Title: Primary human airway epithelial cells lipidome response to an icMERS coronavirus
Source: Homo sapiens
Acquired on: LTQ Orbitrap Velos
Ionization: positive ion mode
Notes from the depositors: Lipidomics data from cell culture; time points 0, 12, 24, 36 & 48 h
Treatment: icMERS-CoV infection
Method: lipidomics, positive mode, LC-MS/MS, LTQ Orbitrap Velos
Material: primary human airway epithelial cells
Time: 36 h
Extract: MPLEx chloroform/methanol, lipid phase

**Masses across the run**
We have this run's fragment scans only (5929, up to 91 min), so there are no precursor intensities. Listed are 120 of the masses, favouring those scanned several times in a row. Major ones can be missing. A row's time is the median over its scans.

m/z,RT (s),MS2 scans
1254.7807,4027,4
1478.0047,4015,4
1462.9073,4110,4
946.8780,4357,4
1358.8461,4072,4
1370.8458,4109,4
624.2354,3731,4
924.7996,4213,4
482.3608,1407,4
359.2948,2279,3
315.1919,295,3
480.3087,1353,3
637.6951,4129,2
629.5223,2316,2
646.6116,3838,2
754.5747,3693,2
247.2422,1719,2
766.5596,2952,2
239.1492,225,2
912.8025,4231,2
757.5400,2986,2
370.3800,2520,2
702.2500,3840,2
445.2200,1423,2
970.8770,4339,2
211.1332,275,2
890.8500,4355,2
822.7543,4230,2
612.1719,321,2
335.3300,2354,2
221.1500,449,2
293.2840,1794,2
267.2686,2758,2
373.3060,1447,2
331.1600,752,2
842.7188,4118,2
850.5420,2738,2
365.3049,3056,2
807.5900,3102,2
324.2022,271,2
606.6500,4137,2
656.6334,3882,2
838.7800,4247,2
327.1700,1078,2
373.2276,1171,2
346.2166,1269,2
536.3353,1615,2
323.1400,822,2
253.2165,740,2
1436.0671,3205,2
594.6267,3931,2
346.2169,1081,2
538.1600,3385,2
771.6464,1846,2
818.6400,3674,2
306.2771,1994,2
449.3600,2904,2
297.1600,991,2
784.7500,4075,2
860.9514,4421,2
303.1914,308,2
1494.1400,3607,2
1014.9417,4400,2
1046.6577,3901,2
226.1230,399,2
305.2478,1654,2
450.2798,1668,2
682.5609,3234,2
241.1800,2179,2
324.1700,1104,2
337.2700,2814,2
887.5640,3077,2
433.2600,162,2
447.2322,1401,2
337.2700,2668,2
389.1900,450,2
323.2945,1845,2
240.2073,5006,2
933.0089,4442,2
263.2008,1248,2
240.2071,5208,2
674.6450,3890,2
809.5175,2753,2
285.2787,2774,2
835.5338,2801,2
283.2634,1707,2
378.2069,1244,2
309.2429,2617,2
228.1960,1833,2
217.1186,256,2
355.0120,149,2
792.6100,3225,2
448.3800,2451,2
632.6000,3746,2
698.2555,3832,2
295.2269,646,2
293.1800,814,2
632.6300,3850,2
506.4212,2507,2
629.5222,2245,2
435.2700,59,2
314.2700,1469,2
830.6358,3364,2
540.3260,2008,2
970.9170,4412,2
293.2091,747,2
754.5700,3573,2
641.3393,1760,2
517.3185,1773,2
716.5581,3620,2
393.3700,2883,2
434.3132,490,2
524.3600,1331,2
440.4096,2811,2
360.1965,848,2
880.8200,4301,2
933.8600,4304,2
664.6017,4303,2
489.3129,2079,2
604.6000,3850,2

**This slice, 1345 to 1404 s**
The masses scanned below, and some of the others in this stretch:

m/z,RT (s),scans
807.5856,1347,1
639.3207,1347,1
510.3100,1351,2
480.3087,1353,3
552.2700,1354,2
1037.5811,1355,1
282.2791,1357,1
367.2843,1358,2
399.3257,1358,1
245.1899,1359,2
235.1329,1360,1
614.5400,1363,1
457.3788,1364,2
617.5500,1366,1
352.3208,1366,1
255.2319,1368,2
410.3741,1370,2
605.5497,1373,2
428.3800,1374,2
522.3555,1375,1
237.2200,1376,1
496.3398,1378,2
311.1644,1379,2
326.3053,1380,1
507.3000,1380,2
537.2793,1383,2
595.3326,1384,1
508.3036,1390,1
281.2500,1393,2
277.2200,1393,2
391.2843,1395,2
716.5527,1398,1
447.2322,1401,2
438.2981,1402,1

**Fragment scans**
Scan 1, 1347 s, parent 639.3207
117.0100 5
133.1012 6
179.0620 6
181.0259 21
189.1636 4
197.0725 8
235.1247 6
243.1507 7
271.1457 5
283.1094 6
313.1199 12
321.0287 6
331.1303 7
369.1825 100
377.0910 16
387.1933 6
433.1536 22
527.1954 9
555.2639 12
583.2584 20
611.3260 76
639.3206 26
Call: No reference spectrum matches. Tentative formulas, best first: C33H53O8P2+, score 0.44. Neutral losses: CO to 611.3260, C4H8 to 583.2584. Small ions: 133.1012 C10H13+.

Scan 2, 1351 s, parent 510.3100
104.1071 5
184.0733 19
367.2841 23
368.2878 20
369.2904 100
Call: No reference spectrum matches. Formula: undetermined. Neutral losses: C2H8NO4P to 369.2904. Small ions: 104.1071 C5H14NO+.

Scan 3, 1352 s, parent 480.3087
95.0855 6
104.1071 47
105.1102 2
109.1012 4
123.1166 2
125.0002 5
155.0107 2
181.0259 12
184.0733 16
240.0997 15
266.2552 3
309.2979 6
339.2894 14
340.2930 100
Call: The ion is C23H47NO7P+. Class: Glycerophospholipids.
Peaks: 95.0855 = C7H11+; 104.1071 = C5H14NO+; 125.0002 = C2H6O4P+; 181.0259 = C5H10O5P+; 184.0733 = C5H15NO4P+; 240.0997 = C8H19NO5P+; 339.2894 = C21H39O3+

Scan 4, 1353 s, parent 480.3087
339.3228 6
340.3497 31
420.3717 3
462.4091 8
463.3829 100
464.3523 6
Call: The ion is C23H47NO7P+. A better scan would help confirm this. Some main peaks are unassigned, so the spectrum may be mixed.

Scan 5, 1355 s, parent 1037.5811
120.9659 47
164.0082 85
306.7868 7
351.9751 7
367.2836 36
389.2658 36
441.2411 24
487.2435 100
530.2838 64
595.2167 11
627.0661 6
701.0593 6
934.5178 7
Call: Likely the lipid PE 19:1 (C24H46NO8P, [2M+Na]+). This ion alone may not settle the call.
Peaks: 164.0082 = C2H8NNaO4P+

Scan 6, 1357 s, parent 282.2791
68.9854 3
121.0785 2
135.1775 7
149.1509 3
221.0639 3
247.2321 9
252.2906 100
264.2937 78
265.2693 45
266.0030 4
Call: Best ion formula, uncertain: C18H36NO+. Some main peaks are unassigned, so the spectrum may be mixed.

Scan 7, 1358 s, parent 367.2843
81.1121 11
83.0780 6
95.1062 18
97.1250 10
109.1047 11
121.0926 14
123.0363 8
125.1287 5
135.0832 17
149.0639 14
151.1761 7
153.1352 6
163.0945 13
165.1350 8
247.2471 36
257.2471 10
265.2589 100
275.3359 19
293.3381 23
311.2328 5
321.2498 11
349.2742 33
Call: Best ion formula, uncertain: C22H39O4+.

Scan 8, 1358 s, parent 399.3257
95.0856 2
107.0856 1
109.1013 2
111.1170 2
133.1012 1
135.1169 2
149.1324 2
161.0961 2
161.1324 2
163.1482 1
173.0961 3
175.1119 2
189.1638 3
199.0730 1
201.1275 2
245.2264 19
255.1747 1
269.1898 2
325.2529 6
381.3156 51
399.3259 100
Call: The ion is C27H43O2+. Class: Steroids and steroid derivatives.
Peaks: 109.1013 = C8H13+; 135.1169 = C10H15+; 149.1324 = C11H17+; 161.0961 = C11H13O+; 173.0961 = C12H13O+; 175.1119 = C12H15O+; 189.1638 = C14H21+; 245.2264 = C18H29+; 269.1898 = C19H25O+; 325.2529 = C23H33O+ loss of C4H10O; 381.3156 = C27H41O+ loss of H2O; 399.3259 = precursor
Possible structures (probability): CC(CCCC(C)(C)O)C1CCC2C3CC=C4CC(=O)C=CC4(C)C3CCC12C as [M+H]+: 29%; CC(C)C(O)CCC(C)C1CCC2C3C=CC4=CC(=O)CCC4(C)C3CCC12C as [M+H]+: 11%; 9,10-seco-5,7,10(19),22-cholestatetraene-1,3-diol, C=C1C(=CC=C2CCCC3(C)C2CCC3C(C)C=CCC(C)C)CC(O)CC1O as [M+H]+: 6%; C=C(C)CCCC(C)C1CCC2C3C(O)CC4=CC(=O)CCC4(C)C3CCC12C as [M+H]+: 3%; 7alpha,24-dihydroxycholest-4-en-3-one, CC(C)C(O)CCC(C)C1CCC2C3C(O)CC4=CC(=O)CCC4(C)C3CCC12C as [M+H-H2O]+: 3%; none of these: 48%

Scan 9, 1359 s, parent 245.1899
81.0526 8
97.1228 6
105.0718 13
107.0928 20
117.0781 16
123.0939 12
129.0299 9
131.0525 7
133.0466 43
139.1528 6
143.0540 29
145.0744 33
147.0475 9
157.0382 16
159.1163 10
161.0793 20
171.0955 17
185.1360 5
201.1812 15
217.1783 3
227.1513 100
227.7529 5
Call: The ion is C17H25O+. A better scan would help confirm this. Some main peaks are unassigned, so the spectrum may be mixed.

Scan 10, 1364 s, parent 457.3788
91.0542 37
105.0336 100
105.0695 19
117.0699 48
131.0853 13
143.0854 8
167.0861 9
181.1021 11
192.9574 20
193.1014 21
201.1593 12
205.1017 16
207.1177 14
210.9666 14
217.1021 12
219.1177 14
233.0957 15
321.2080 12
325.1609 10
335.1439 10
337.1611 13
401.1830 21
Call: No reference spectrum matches. Tentative formulas, best first: C29H49N2O2+, score 0.50. Small ions: 143.0854 C11H11+, 131.0853 C10H11+, 117.0699 C9H9+, 105.0695 C8H9+, 91.0542 C7H7+.

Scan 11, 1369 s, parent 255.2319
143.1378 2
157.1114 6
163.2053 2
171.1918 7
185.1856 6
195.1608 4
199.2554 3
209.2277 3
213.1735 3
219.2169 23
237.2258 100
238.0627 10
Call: The ion is C16H31O2+. A better scan would help confirm this. Some main peaks are unassigned, so the spectrum may be mixed.

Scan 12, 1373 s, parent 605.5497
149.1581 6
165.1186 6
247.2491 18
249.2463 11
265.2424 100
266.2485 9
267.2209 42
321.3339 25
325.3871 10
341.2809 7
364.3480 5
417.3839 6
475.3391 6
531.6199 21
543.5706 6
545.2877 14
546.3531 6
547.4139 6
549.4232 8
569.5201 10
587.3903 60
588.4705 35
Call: The ion is C39H73O4+. A better scan would help confirm this.

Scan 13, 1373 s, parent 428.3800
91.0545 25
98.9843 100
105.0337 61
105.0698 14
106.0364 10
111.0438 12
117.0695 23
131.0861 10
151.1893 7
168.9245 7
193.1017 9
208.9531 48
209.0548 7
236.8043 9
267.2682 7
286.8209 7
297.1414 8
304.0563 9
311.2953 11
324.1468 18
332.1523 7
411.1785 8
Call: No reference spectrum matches. Formula: undetermined. Small ions: 131.0861 C10H11+, 117.0695 C9H9+, 105.0698 C8H9+, 91.0545 C7H7+.

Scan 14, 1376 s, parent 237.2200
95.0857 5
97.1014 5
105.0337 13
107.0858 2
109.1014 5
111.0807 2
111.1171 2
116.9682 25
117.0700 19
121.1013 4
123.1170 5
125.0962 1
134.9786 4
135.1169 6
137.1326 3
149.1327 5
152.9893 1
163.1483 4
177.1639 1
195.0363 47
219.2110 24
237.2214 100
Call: The ion is C16H29O+.

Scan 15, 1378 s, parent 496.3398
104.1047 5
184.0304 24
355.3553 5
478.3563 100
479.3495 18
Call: Best ion formula, uncertain: C24H51NO7P+. Some main peaks are unassigned, so the spectrum may be mixed.

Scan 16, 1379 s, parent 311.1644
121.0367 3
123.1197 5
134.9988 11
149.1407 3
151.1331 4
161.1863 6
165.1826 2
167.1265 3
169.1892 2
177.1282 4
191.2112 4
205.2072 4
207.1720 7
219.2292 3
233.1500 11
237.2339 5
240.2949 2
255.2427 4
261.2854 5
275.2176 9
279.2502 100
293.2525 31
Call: The ion is C20H23O3+. A better scan would help confirm this. Some main peaks are unassigned, so the spectrum may be mixed.

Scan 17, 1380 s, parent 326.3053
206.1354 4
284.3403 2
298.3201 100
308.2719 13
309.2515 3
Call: The ion is C20H40NO2+. Some main peaks are unassigned, so the spectrum may be mixed.

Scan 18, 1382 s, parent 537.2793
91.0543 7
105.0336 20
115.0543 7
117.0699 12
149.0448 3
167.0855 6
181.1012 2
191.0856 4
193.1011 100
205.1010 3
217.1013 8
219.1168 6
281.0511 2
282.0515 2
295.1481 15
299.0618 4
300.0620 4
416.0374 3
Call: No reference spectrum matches. Formula: undetermined. Small ions: 117.0699 C9H9+, 115.0543 C9H7+, 91.0543 C7H7+.

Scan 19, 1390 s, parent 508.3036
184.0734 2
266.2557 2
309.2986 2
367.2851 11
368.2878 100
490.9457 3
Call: Best ion formula, uncertain: C24H47NO8P+. A better scan would help confirm this.

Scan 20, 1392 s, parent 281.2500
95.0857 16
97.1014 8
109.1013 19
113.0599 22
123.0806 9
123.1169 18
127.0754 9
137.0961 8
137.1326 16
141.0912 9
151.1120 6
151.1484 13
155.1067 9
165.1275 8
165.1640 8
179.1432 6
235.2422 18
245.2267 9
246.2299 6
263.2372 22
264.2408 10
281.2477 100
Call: Best ion formula, uncertain: C18H33O2+.
Peaks: 95.0857 = C7H11+; 97.1014 = C7H13+; 109.1013 = C8H13+; 113.0599 = C6H9O2+; 123.0806 = C8H11O+; 123.1169 = C9H15+; 127.0754 = C7H11O2+; 137.0961 = C9H13O+; 137.1326 = C10H17+; 141.0912 = C8H13O2+; 151.1120 = C10H15O+; 151.1484 = C11H19+; 155.1067 = C9H15O2+; 165.1275 = C11H17O+; 165.1640 = C12H21+; 179.1432 = C12H19O+; 235.2422 = C17H31+ loss of CH2O2; 245.2267 = C18H29+ loss of 2 H2O; 263.2372 = C18H31O+ loss of H2O; 281.2477 = precursor

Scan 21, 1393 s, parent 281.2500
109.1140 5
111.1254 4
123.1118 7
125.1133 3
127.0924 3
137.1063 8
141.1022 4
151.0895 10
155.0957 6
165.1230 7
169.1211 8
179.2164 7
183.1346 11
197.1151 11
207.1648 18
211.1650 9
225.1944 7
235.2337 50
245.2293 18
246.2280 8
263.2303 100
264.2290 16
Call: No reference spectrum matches. Formula: undetermined. Neutral losses: 2 H2O to 245.2293.

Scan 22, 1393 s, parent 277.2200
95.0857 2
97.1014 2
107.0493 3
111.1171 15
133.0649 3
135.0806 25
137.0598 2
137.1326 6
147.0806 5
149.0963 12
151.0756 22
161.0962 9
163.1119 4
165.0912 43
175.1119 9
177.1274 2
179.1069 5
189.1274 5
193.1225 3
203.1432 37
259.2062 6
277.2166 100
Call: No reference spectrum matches. Formula: undetermined.

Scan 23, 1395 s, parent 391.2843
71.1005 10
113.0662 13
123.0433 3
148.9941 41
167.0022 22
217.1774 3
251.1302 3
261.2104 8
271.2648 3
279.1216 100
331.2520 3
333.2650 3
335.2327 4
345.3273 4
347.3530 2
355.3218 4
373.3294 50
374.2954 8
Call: Best ion formula, uncertain: C24H39O4+. A better scan would help confirm this. Some main peaks are unassigned, so the spectrum may be mixed.

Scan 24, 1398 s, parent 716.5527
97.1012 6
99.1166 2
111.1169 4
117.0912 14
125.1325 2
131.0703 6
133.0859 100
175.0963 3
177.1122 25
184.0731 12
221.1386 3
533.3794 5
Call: [M+NH4]+ of C36H74O12; a weak lead is CCCCCCCCCCCCCCOCCOCCOCCOCCOCCOCCOCCOCCOCCOCCOCCO or something close to it. Class: Organooxygen compounds.
Peaks: 97.1012 = C7H13+; 111.1169 = C8H15+; 117.0912 = C6H13O2+; 131.0703 = C6H11O3+; 133.0859 = C6H13O3+; 177.1122 = C8H17O4+

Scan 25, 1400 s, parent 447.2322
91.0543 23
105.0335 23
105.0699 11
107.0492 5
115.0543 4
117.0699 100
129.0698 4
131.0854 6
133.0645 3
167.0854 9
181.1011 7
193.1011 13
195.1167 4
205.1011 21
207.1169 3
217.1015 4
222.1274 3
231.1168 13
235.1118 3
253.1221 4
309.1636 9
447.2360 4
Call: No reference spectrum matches. Tentative formulas, best first: C32H31O2+, score 0.74; C20H35N2O9+, score 0.21. Under C32H31O2+: fragments: 309.1636 C24H21+, 253.1221 C17H17O2+, 231.1168 C18H15+, 217.1015 C17H13+, 205.1011 C16H13+, 193.1011 C15H13+, 181.1011 C14H13+, 167.0854 C13H11+, 131.0854 C10H11+, 129.0698 C10H9+, 117.0699 C9H9+, 107.0492 C7H7O+, 105.0699 C8H9+, 105.0335 C7H5O+, 91.0543 C7H7+.

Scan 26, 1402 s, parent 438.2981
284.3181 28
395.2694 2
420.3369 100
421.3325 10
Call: The ion is C21H45NO6P+. A better scan would help confirm this. Some main peaks are unassigned, so the spectrum may be mixed.

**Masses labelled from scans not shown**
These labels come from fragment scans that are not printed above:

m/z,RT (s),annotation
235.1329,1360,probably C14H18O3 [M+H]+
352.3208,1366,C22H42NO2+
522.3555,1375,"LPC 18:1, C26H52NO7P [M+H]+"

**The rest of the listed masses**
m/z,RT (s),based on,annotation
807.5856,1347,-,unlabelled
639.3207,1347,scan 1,unlabelled
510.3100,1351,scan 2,unlabelled
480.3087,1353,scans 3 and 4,C23H47NO7P+
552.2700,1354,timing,probably [M+2Na-H]+ of the molecule that gives 1037.5811 (likely PE 19:1)
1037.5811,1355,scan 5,"likely PE 19:1, C24H46NO8P [2M+Na]+"
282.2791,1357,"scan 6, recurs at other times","tentatively C18H36NO+ (the spectrum may be mixed) (perhaps background, or a peak's tail)"
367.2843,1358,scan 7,tentatively C22H39O4+
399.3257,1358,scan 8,C27H43O2+
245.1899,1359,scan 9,probably C17H25O+ (the spectrum may be mixed)
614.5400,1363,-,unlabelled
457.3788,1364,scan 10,unlabelled
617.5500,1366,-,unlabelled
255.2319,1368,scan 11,probably C16H31O2+ (the spectrum may be mixed)
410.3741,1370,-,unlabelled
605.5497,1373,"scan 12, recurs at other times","probably C39H73O4+ (perhaps background, or a peak's tail)"
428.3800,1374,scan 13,unlabelled
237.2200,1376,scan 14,probably C16H29O+
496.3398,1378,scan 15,tentatively C24H51NO7P+ (the spectrum may be mixed)
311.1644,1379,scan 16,probably C20H23O3+ (the spectrum may be mixed)
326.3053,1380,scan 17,probably C20H40NO2+ (the spectrum may be mixed)
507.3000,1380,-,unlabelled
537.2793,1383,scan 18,unlabelled
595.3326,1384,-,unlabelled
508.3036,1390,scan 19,tentatively C24H47NO8P+
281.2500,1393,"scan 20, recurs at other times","tentatively C18H33O2+ (perhaps background, or a peak's tail)"
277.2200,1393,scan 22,unlabelled
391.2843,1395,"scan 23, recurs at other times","tentatively C24H39O4+ (the spectrum may be mixed) (perhaps background, or a peak's tail)"
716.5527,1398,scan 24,"tentatively CCCCCCCCCCCCCCOCCOCCOCCOCCOCCOCCOCCOCCOCCOCCOCCO or an isomer, C36H74O12 [M+NH4]+, usually a lab contaminant"
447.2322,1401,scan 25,unlabelled
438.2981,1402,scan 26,probably C21H45NO6P+ (the spectrum may be mixed)

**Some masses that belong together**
- At 1355 s, 2 masses probably come from one molecule, likely PE 19:1 (C24H46NO8P): 1037.5811 [2M+Na]+ and 552.2700 [M+2Na-H]+.